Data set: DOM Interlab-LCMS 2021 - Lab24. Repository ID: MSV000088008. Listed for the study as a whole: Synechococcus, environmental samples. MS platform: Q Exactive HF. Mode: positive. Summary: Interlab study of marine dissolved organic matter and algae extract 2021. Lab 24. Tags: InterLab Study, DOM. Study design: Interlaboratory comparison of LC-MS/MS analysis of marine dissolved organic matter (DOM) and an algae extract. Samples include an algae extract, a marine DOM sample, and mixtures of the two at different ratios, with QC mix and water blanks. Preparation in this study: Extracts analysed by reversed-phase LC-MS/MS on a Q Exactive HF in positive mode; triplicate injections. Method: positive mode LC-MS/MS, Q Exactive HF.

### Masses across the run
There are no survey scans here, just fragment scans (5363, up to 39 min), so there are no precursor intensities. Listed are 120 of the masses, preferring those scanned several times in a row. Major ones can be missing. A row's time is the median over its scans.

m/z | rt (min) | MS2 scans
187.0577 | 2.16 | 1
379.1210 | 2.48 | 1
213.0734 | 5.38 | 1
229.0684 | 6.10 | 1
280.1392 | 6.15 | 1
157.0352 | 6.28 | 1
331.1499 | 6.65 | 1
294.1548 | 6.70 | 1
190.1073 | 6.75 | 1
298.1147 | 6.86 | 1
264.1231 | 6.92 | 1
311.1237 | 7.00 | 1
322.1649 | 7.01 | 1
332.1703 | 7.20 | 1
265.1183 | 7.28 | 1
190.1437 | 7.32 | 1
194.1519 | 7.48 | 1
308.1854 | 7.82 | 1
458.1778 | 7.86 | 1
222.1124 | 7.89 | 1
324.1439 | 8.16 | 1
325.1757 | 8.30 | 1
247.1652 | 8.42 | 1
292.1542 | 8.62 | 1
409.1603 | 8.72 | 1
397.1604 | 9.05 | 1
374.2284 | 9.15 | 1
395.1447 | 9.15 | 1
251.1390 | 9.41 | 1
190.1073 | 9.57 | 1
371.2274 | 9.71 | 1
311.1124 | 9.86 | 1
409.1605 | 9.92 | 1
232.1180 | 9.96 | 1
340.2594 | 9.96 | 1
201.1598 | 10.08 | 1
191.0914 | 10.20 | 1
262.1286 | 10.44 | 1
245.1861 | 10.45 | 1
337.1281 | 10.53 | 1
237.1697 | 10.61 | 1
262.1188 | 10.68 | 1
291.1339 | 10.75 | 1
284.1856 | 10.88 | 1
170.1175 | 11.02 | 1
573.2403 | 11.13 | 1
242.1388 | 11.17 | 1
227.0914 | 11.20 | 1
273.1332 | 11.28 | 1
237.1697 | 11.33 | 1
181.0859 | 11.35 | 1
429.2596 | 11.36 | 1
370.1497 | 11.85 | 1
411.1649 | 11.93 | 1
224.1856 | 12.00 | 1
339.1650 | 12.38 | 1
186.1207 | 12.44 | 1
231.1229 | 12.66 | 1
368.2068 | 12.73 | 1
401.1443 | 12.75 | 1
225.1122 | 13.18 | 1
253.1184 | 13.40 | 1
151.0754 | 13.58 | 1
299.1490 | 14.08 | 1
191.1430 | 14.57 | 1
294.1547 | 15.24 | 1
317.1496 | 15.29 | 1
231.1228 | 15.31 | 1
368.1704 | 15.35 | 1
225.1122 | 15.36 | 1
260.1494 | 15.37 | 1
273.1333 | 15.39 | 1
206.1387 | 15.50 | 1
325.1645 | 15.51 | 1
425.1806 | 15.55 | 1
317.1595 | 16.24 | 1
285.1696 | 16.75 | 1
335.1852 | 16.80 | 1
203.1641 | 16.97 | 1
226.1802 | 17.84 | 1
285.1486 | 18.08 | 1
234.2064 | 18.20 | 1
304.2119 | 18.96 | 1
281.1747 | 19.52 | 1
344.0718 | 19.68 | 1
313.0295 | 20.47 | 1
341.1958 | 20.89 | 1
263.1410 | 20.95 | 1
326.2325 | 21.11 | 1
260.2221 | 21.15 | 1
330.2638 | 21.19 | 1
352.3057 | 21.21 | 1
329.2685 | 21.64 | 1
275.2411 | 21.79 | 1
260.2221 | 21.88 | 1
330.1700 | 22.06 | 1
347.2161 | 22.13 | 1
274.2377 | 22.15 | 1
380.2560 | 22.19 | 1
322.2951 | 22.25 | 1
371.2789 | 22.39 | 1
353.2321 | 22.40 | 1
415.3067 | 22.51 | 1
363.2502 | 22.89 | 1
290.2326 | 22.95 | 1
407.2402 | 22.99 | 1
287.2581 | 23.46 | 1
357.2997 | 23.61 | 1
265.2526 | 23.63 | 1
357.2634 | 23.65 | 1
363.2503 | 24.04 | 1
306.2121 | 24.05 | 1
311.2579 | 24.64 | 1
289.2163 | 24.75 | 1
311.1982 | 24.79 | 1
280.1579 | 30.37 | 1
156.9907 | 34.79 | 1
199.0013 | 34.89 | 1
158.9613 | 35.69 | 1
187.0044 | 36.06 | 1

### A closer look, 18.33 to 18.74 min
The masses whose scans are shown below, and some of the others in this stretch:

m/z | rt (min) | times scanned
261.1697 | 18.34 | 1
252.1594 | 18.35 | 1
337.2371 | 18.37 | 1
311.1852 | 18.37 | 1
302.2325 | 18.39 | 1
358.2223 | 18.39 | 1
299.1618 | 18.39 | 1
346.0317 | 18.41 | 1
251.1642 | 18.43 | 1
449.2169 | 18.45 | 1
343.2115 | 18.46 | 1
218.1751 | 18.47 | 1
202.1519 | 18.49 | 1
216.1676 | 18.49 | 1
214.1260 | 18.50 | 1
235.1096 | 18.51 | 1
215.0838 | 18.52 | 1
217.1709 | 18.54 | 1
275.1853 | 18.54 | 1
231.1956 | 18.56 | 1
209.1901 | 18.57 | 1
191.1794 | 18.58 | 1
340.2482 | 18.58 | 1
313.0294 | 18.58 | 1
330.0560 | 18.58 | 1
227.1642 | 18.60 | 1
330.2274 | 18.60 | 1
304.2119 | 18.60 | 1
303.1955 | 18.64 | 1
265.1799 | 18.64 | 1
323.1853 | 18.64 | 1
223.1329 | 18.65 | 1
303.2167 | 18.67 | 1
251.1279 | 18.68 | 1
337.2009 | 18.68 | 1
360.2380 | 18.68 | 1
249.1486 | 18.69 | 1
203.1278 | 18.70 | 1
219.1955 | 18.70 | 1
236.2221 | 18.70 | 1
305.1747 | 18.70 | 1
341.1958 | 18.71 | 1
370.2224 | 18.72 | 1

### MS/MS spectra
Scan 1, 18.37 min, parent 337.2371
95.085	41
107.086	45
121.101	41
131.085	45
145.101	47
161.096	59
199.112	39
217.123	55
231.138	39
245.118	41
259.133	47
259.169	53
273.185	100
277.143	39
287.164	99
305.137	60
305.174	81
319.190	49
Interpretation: C20H33O4+; most likely C20H32O4 as [M+H]+. No structure assigned. Confidence 0.78.
Assigned peaks:
- m/z 95.085 C7H11+
- m/z 107.086 C8H11+
- m/z 121.101 C9H13+
- m/z 131.085 C10H11+
- m/z 145.101 C11H13+
- m/z 161.096 C11H13O+
- m/z 259.169 C17H23O2+
- m/z 273.185 C18H25O2+

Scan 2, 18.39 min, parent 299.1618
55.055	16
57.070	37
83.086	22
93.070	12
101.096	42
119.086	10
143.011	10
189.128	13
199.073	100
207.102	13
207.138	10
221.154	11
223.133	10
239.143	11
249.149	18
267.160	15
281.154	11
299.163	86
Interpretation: Likely Bis(2-butoxyethyl) hydrogen phosphate, CCCCOCCOP(=O)(O)OCCOCCCC or a close isomer (C12H27O6P, [M+H]+). Confidence 0.81.
Possible structures for C12H27O6P [M+H]+ (probability):
- Bis(2-butoxyethyl) hydrogen phosphate, CCCCOCCOP(=O)(O)OCCOCCCC 0.37
- bis[2-(2-methylpropoxy)ethyl] hydrogen phosphate, CC(C)COCCOP(=O)(O)OCCOCC(C)C 0.03
- none of these 0.60
Assigned peaks:
- m/z 55.055 C4H7+
- m/z 57.070 C4H9+
- m/z 83.086 C6H11+
- m/z 93.070 C7H9+
- m/z 101.096 C6H13O+
- m/z 119.086 C9H11+
- m/z 143.011 C2H8O5P+
- m/z 199.073 C6H16O5P+
- m/z 299.163 C12H28O6P+ precursor

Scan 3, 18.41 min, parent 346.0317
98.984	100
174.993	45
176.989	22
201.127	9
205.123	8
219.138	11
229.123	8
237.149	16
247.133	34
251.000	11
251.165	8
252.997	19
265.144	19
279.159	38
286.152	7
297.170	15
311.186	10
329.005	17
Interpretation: Losses from the precursor: NH3 to 329.005.

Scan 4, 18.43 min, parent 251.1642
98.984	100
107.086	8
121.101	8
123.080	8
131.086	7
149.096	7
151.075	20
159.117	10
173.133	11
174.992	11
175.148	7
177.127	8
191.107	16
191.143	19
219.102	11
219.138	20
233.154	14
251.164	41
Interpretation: C15H23O3+; most likely C15H22O3 as [M+H]+. No structure assigned.

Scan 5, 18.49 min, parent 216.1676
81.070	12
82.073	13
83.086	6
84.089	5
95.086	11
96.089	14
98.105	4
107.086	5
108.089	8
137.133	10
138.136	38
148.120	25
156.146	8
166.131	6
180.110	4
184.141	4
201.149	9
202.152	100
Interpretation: The ion is C12H23O3+. What was isolated is the M+1 isotope of that ion.

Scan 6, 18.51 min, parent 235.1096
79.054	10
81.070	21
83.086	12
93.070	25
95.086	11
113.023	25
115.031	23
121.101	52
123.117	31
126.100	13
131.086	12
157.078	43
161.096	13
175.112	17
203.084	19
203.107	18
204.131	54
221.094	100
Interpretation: Ion formula probably C11H20ClO3+. Confidence 0.53.
Possible structures for C11H19ClO3 [M+H]+ (probability):
- methyl 10-chloro-9-oxodecanoate, COC(=O)CCCCCCCC(=O)CCl 0.06
- methyl 10-chloro-10-oxodecanoate, COC(=O)CCCCCCCCC(=O)Cl 0.06
- none of these 0.88
Assigned peaks:
- m/z 79.054 C6H7+
- m/z 81.070 C6H9+
- m/z 83.086 C6H11+
- m/z 93.070 C7H9+
- m/z 95.086 C7H11+
- m/z 115.031 C6H8Cl+
- m/z 121.101 C9H13+
- m/z 123.117 C9H15+
- m/z 131.086 C10H11+
- m/z 157.078 C9H14Cl+
- m/z 203.084 C10H16ClO2+
- m/z 221.094 C10H18ClO3+

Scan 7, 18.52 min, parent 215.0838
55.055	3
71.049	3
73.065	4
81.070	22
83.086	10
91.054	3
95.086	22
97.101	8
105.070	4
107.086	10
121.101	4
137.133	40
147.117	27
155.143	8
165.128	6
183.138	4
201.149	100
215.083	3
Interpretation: Low-mass fragments fit 147.117 C11H15+, 107.086 C8H11+, 97.101 C7H13+, 95.086 C7H11+, 83.086 C6H11+, 81.070 C6H9+.

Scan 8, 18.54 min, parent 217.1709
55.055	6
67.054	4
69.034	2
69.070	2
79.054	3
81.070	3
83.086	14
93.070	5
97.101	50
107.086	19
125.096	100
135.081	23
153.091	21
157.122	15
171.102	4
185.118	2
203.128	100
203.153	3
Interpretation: Low-mass fragments fit 107.086 C8H11+, 97.101 C7H13+, 93.070 C7H9+, 83.086 C6H11+, 55.055 C4H7+.

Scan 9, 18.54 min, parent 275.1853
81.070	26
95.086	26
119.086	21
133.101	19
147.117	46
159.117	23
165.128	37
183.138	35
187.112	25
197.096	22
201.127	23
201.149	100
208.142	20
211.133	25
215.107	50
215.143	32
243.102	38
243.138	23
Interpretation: C14H27O5+; most likely C14H26O5 as [M+H]+. No structure assigned. Confidence 0.80.
Assigned peaks:
- m/z 81.070 C6H9+
- m/z 95.086 C7H11+
- m/z 119.086 C9H11+
- m/z 133.101 C10H13+
- m/z 147.117 C11H15+
- m/z 159.117 C12H15+
- m/z 165.128 C11H17O+
- m/z 183.138 C11H19O2+
- m/z 187.112 C13H15O+
- m/z 201.149 C11H21O3+
- m/z 211.133 C12H19O3+

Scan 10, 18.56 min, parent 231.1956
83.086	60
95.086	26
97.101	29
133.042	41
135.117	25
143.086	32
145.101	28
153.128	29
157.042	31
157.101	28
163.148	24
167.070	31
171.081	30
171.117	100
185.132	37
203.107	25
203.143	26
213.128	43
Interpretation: C13H27O3+; most likely C13H26O3 as [M+H]+. No structure assigned.

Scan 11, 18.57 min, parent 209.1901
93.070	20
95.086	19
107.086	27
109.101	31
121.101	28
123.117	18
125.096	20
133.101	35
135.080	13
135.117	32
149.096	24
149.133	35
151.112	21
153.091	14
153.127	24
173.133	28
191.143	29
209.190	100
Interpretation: C14H25O+; most likely C14H24O as [M+H]+. No structure assigned. Confidence 0.74.
Assigned peaks:
- m/z 93.070 C7H9+
- m/z 95.086 C7H11+
- m/z 107.086 C8H11+
- m/z 109.101 C8H13+
- m/z 121.101 C9H13+
- m/z 123.117 C9H15+
- m/z 125.096 C8H13O+
- m/z 135.117 C10H15+
- m/z 149.133 C11H17+
- m/z 151.112 C10H15O+
- m/z 153.127 C10H17O+
- m/z 209.190 C14H25O+ precursor

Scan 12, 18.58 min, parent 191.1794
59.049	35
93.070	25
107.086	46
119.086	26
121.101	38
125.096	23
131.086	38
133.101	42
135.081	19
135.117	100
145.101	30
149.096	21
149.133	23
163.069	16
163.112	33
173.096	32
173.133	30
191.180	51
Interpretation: The ion is C14H23+. A better scan would help confirm this. Confidence 0.96.
Assigned peaks:
- m/z 93.070 C7H9+
- m/z 107.086 C8H11+
- m/z 119.086 C9H11+
- m/z 121.101 C9H13+
- m/z 133.101 C10H13+
- m/z 135.117 C10H15+
- m/z 149.133 C11H17+
- m/z 191.180 C14H23+ precursor

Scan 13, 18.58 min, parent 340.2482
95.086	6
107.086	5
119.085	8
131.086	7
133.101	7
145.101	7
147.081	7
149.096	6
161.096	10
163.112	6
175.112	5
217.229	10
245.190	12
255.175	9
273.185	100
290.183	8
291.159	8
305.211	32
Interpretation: C19H34NO4+; most likely C19H30O4 as [M+NH4]+. No structure assigned. Confidence 1.00.
Assigned peaks:
- m/z 95.086 C7H11+
- m/z 107.086 C8H11+
- m/z 119.085 C9H11+
- m/z 131.086 C10H11+
- m/z 133.101 C10H13+
- m/z 145.101 C11H13+
- m/z 147.081 C10H11O+
- m/z 149.096 C10H13O+
- m/z 161.096 C11H13O+
- m/z 163.112 C11H15O+
- m/z 175.112 C12H15O+
- m/z 245.190 C17H25O+
- m/z 255.175 C18H23O+
- m/z 273.185 C18H25O2+
- m/z 305.211 C19H29O3+

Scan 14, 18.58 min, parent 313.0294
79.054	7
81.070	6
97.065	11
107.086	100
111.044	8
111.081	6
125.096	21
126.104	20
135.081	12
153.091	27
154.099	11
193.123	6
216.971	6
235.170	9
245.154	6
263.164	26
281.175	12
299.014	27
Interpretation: Low-mass fragments fit 111.081 C7H11O+, 111.044 C6H7O2+, 107.086 C8H11+, 97.065 C6H9O+, 81.070 C6H9+, 79.054 C6H7+. Tentative formulas, best first: C11H14BrN4O2+ 0.36.

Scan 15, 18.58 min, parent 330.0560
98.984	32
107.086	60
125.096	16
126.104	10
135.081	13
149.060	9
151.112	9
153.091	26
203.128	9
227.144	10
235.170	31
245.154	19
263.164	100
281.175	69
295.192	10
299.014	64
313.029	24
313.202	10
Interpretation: Losses from the precursor: NH3 to 313.029, CH5N to 299.014. Low-mass fragments fit 125.096 C8H13O+, 107.086 C8H11+.

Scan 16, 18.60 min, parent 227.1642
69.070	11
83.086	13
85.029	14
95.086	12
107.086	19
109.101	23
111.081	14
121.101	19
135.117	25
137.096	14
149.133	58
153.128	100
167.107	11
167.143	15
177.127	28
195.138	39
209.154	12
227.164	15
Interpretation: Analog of Methyl jasmonate (CCC=CCC1C(=O)CCC1CC(=O)OC); mass difference +2.0157, +H2. Likely C13H22O3, observed as [M+H]+. Likely change: two more hydrogens (a reduced form). The scaffold is a hypothesis.
Assigned peaks:
- m/z 69.070 C5H9+
- m/z 83.086 C6H11+
- m/z 95.086 C7H11+
- m/z 107.086 C8H11+
- m/z 109.101 C8H13+
- m/z 111.081 C7H11O+
- m/z 121.101 C9H13+
- m/z 135.117 C10H15+
- m/z 149.133 C11H17+
- m/z 153.128 C10H17O+
- m/z 167.107 C10H15O2+
- m/z 167.143 C11H19O+
- m/z 177.127 C12H17O+
- m/z 195.138 C12H19O2+
- m/z 209.154 C13H21O2+
- m/z 227.164 C13H23O3+ precursor

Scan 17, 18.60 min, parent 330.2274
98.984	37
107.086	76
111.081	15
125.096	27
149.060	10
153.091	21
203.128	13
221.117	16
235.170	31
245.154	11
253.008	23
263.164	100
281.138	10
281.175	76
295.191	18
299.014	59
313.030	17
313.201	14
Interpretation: C17H32NO5+; most likely C17H28O5 as [M+NH4]+. No structure assigned. Confidence 0.94.
Assigned peaks:
- m/z 107.086 C8H11+
- m/z 111.081 C7H11O+
- m/z 125.096 C8H13O+
- m/z 149.060 C9H9O2+
- m/z 153.091 C9H13O2+
- m/z 203.128 C10H19O4+
- m/z 235.170 C15H23O2+
- m/z 245.154 C16H21O2+
- m/z 263.164 C16H23O3+
- m/z 281.175 C16H25O4+
- m/z 295.191 C17H27O4+
- m/z 313.201 C17H29O5+

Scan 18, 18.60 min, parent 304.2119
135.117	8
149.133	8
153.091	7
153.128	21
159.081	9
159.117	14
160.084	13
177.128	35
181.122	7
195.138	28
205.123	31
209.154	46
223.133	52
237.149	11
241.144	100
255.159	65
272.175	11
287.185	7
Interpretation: The ion is C15H30NO5+. Confidence 1.00.
Assigned peaks:
- m/z 135.117 C10H15+
- m/z 149.133 C11H17+
- m/z 153.091 C9H13O2+
- m/z 153.128 C10H17O+
- m/z 159.081 C11H11O+
- m/z 159.117 C12H15+
- m/z 177.128 C12H17O+
- m/z 195.138 C12H19O2+
- m/z 205.123 C13H17O2+
- m/z 209.154 C13H21O2+
- m/z 223.133 C13H19O3+
- m/z 237.149 C14H21O3+
- m/z 241.144 C13H21O4+
- m/z 255.159 C14H23O4+
- m/z 287.185 C15H27O5+

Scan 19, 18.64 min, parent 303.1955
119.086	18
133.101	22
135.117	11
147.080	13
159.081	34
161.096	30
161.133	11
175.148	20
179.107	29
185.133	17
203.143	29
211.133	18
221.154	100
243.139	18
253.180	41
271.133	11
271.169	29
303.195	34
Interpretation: The ion is C19H27O3+. Confidence 0.99.
Assigned peaks:
- m/z 119.086 C9H11+
- m/z 133.101 C10H13+
- m/z 135.117 C10H15+
- m/z 147.080 C10H11O+
- m/z 159.081 C11H11O+
- m/z 161.096 C11H13O+
- m/z 161.133 C12H17+
- m/z 175.148 C13H19+
- m/z 179.107 C11H15O2+
- m/z 185.133 C14H17+
- m/z 203.143 C14H19O+
- m/z 211.133 C12H19O3+
- m/z 221.154 C14H21O2+
- m/z 243.139 C16H19O2+
- m/z 253.180 C15H25O3+
- m/z 271.169 C18H23O2+
- m/z 303.195 C19H27O3+ precursor

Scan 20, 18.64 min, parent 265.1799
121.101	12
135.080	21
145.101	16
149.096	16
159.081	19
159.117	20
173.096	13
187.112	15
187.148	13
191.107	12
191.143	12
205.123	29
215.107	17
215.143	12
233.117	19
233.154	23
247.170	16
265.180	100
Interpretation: The ion is C16H25O3+. Confidence 1.00.
Assigned peaks:
- m/z 121.101 C9H13+
- m/z 135.080 C9H11O+
- m/z 145.101 C11H13+
- m/z 149.096 C10H13O+
- m/z 159.117 C12H15+
- m/z 187.112 C13H15O+
- m/z 187.148 C14H19+
- m/z 191.107 C12H15O2+
- m/z 191.143 C13H19O+
- m/z 205.123 C13H17O2+
- m/z 215.143 C15H19O+
- m/z 233.154 C15H21O2+
- m/z 247.170 C16H23O2+
- m/z 265.180 C16H25O3+ precursor

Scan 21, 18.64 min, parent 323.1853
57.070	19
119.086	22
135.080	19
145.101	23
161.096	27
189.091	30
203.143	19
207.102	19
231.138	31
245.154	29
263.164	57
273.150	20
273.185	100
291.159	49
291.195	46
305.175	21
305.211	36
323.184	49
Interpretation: The ion is C18H27O5+. Confidence 1.00.
Assigned peaks:
- m/z 57.070 C4H9+
- m/z 119.086 C9H11+
- m/z 135.080 C9H11O+
- m/z 145.101 C11H13+
- m/z 161.096 C11H13O+
- m/z 189.091 C12H13O2+
- m/z 203.143 C14H19O+
- m/z 207.102 C12H15O3+
- m/z 231.138 C15H19O2+
- m/z 245.154 C16H21O2+
- m/z 263.164 C16H23O3+
- m/z 273.150 C17H21O3+
- m/z 291.159 C17H23O4+
- m/z 305.175 C18H25O4+
- m/z 323.184 C18H27O5+ precursor

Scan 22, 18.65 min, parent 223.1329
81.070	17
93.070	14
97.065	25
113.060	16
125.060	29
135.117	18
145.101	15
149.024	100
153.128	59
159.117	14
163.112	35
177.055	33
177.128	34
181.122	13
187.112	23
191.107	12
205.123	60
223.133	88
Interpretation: The ion is C13H19O3+. Confidence 1.00.
Assigned peaks:
- m/z 81.070 C6H9+
- m/z 93.070 C7H9+
- m/z 97.065 C6H9O+
- m/z 113.060 C6H9O2+
- m/z 125.060 C7H9O2+
- m/z 135.117 C10H15+
- m/z 145.101 C11H13+
- m/z 153.128 C10H17O+
- m/z 159.117 C12H15+
- m/z 163.112 C11H15O+
- m/z 177.128 C12H17O+
- m/z 181.122 C11H17O2+
- m/z 187.112 C13H15O+
- m/z 191.107 C12H15O2+
- m/z 205.123 C13H17O2+
- m/z 223.133 C13H19O3+ precursor

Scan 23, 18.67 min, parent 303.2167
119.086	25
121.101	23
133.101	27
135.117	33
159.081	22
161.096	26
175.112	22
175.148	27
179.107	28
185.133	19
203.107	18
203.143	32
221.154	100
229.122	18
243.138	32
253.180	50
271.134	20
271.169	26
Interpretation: C16H31O5+; most likely C16H30O5 as [M+H]+. No structure assigned. Confidence 0.91.
Possible structures for C16H30O5 [M+H]+ (probability):
- Plakortether F, CCC(CC1(C)CC(CC)C(OC)O1)C(O)CC(=O)OC 0.14
- dimethyl 3-hydroxytetradecanedioate, COC(=O)CCCCCCCCCCC(O)CC(=O)OC 0.04
- none of these 0.82
Assigned peaks:
- m/z 119.086 C9H11+
- m/z 121.101 C9H13+
- m/z 133.101 C10H13+
- m/z 135.117 C10H15+
- m/z 159.081 C11H11O+
- m/z 161.096 C11H13O+
- m/z 175.148 C13H19+
- m/z 185.133 C14H17+
- m/z 203.143 C14H19O+
- m/z 221.154 C14H21O2+
- m/z 253.180 C15H25O3+

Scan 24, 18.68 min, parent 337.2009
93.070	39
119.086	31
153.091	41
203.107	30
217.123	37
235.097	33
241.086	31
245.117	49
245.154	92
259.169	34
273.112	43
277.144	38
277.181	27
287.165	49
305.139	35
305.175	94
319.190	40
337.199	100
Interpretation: Losses from the precursor: H2O to 319.190, CH4O to 305.175, C2H4O2 to 277.181. Tentative formulas, best first: C19H29O5+ 0.90. Top candidate: [M+H]+ of C19H28O5. Assuming C19H29O5+: peaks explained: 319.190 C19H27O4+, 305.175 C18H25O4+, 287.165 C18H23O3+, 277.181 C17H25O3+, 277.144 C16H21O4+, 259.169 C17H23O2+, 245.154 C16H21O2+, 235.097 C13H15O4+, 217.123 C14H17O2+, 203.107 C13H15O2+, 153.091 C9H13O2+, 119.086 C9H11+, 93.070 C7H9+.

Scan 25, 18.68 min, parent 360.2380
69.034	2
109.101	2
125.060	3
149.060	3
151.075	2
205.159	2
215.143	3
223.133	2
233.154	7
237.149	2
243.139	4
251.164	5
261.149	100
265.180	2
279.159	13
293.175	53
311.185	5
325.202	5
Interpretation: The ion is C18H34NO6+. Confidence 1.00.
Assigned peaks:
- m/z 233.154 C15H21O2+
- m/z 251.164 C15H23O3+
- m/z 261.149 C16H21O3+
- m/z 279.159 C16H23O4+
- m/z 293.175 C17H25O4+
- m/z 311.185 C17H27O5+
- m/z 325.202 C18H29O5+

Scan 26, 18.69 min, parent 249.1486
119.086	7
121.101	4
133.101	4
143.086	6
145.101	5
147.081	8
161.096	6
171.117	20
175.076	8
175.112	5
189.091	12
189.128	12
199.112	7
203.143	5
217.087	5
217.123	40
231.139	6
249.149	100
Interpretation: The ion is C15H21O3+. Confidence 1.00.
Assigned peaks:
- m/z 119.086 C9H11+
- m/z 121.101 C9H13+
- m/z 133.101 C10H13+
- m/z 143.086 C11H11+
- m/z 145.101 C11H13+
- m/z 147.081 C10H11O+
- m/z 161.096 C11H13O+
- m/z 171.117 C13H15+
- m/z 175.076 C11H11O2+
- m/z 175.112 C12H15O+
- m/z 189.091 C12H13O2+
- m/z 189.128 C13H17O+
- m/z 199.112 C14H15O+
- m/z 203.143 C14H19O+
- m/z 217.123 C14H17O2+
- m/z 231.139 C15H19O2+
- m/z 249.149 C15H21O3+ precursor

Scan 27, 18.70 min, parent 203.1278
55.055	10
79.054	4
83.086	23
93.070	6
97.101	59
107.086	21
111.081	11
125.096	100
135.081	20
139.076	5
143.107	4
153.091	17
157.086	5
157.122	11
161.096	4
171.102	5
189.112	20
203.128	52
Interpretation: Tentatively COC(=O)CCCCCCCC(=O)O or a related isomer (C10H18O4, [M+H]+). Confidence 0.52.
Possible structures for C10H18O4 [M+H]+ (probability):
- COC(=O)CCCCCCCC(=O)O 0.19
- Sebacic acid, O=C(O)CCCCCCCCC(=O)O 0.09
- none of these 0.72
Assigned peaks:
- m/z 55.055 C4H7+
- m/z 79.054 C6H7+
- m/z 83.086 C6H11+
- m/z 93.070 C7H9+
- m/z 97.101 C7H13+
- m/z 107.086 C8H11+
- m/z 111.081 C7H11O+
- m/z 125.096 C8H13O+
- m/z 135.081 C9H11O+
- m/z 139.076 C8H11O2+
- m/z 143.107 C8H15O2+
- m/z 153.091 C9H13O2+
- m/z 157.086 C8H13O3+
- m/z 157.122 C9H17O2+
- m/z 171.102 C9H15O3+
- m/z 189.112 C9H17O4+
- m/z 203.128 C10H19O4+ precursor

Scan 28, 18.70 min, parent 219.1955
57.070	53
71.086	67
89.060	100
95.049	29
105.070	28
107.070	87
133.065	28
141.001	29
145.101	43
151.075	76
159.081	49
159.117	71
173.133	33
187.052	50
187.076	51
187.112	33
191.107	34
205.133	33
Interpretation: C12H27O3+; most likely C12H26O3 as [M+H]+. No structure assigned. Some main peaks are unassigned, so the spectrum may be mixed.

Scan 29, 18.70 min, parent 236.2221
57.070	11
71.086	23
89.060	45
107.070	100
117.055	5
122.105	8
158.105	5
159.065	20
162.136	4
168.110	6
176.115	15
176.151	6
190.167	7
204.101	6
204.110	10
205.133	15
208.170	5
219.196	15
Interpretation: Comes out with scan 28, and the two masses fit one molecule, C12H26O3, as [M+H]+ there and [M+NH4]+ here. So this ion is probably C12H30NO3+.
Possible structures for C12H26O3 [M+NH4]+ (probability):
- 2-(2-octoxyethoxy)ethanol, CCCCCCCCOCCOCCO 0.18
- none of these 0.82
Assigned peaks:
- m/z 57.070 C4H9+
- m/z 71.086 C5H11+
- m/z 107.070 C4H11O3+
- m/z 219.196 C12H27O3+

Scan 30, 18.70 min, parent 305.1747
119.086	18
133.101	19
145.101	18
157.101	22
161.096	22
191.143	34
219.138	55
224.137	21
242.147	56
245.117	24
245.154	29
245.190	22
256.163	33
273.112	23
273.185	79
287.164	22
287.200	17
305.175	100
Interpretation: The ion is C18H25O4+. Confidence 0.99.
Assigned peaks:
- m/z 119.086 C9H11+
- m/z 133.101 C10H13+
- m/z 145.101 C11H13+
- m/z 157.101 C12H13+
- m/z 161.096 C11H13O+
- m/z 191.143 C13H19O+
- m/z 219.138 C14H19O2+
- m/z 245.117 C15H17O3+
- m/z 245.154 C16H21O2+
- m/z 287.164 C18H23O3+
- m/z 305.175 C18H25O4+ precursor

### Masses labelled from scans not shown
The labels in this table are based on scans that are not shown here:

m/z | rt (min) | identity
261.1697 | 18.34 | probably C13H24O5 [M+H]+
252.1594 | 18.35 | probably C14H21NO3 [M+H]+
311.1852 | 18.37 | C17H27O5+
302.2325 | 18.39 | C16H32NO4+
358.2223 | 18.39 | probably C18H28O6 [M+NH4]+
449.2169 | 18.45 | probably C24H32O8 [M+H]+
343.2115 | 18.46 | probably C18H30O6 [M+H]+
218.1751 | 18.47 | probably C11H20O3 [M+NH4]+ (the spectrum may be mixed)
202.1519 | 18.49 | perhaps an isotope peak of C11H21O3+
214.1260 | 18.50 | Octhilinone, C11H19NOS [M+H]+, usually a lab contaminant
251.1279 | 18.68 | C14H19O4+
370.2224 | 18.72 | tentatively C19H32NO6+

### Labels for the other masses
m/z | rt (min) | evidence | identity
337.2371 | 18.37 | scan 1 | probably C20H32O4 [M+H]+
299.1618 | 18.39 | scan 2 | likely Bis(2-butoxyethyl) hydrogen phosphate or an isomer, C12H27O6P [M+H]+, usually a lab contaminant
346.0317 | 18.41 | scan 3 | unknown
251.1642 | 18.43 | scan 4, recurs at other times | probably C15H22O3 [M+H]+ (perhaps background, or a peak's tail)
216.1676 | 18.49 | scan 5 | perhaps an isotope peak of C12H23O3+
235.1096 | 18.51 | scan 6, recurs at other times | tentatively C11H20ClO3+ (perhaps background, or a peak's tail)
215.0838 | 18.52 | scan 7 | unknown
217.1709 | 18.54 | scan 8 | unknown
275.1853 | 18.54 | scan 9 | probably C14H26O5 [M+H]+
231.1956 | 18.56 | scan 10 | probably C13H26O3 [M+H]+
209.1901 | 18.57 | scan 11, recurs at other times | probably C14H24O [M+H]+ (perhaps background, or a peak's tail)
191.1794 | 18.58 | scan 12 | probably C14H23+
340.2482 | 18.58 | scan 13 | probably C19H30O4 [M+NH4]+
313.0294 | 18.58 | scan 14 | unknown
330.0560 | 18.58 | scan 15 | unknown
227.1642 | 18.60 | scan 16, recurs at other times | probably C13H22O3 [M+H]+ (perhaps background, or a peak's tail)
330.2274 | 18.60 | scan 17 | probably C17H28O5 [M+NH4]+
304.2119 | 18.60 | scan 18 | C15H30NO5+
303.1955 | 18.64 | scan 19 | C19H27O3+
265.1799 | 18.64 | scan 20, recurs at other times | C16H25O3+ (perhaps background, or a peak's tail)
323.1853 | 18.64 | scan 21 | C18H27O5+
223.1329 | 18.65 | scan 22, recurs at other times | C13H19O3+ (perhaps background, or a peak's tail)
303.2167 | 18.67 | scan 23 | probably C16H30O5 [M+H]+
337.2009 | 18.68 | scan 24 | unknown
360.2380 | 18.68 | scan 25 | C18H34NO6+
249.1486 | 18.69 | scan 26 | C15H21O3+
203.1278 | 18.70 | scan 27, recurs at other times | tentatively COC(=O)CCCCCCCC(=O)O or an isomer, C10H18O4 [M+H]+ (perhaps background, or a peak's tail)
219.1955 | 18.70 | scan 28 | probably C12H26O3 [M+H]+ (the spectrum may be mixed)
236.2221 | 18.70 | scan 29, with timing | probably [M+NH4]+ of the molecule that gives 219.1955 (C12H26O3)
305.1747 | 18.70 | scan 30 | C18H25O4+
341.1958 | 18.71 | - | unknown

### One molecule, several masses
- At 18.70 min, 2 masses probably come from one molecule, C12H26O3: 219.1955 [M+H]+ and 236.2221 [M+NH4]+.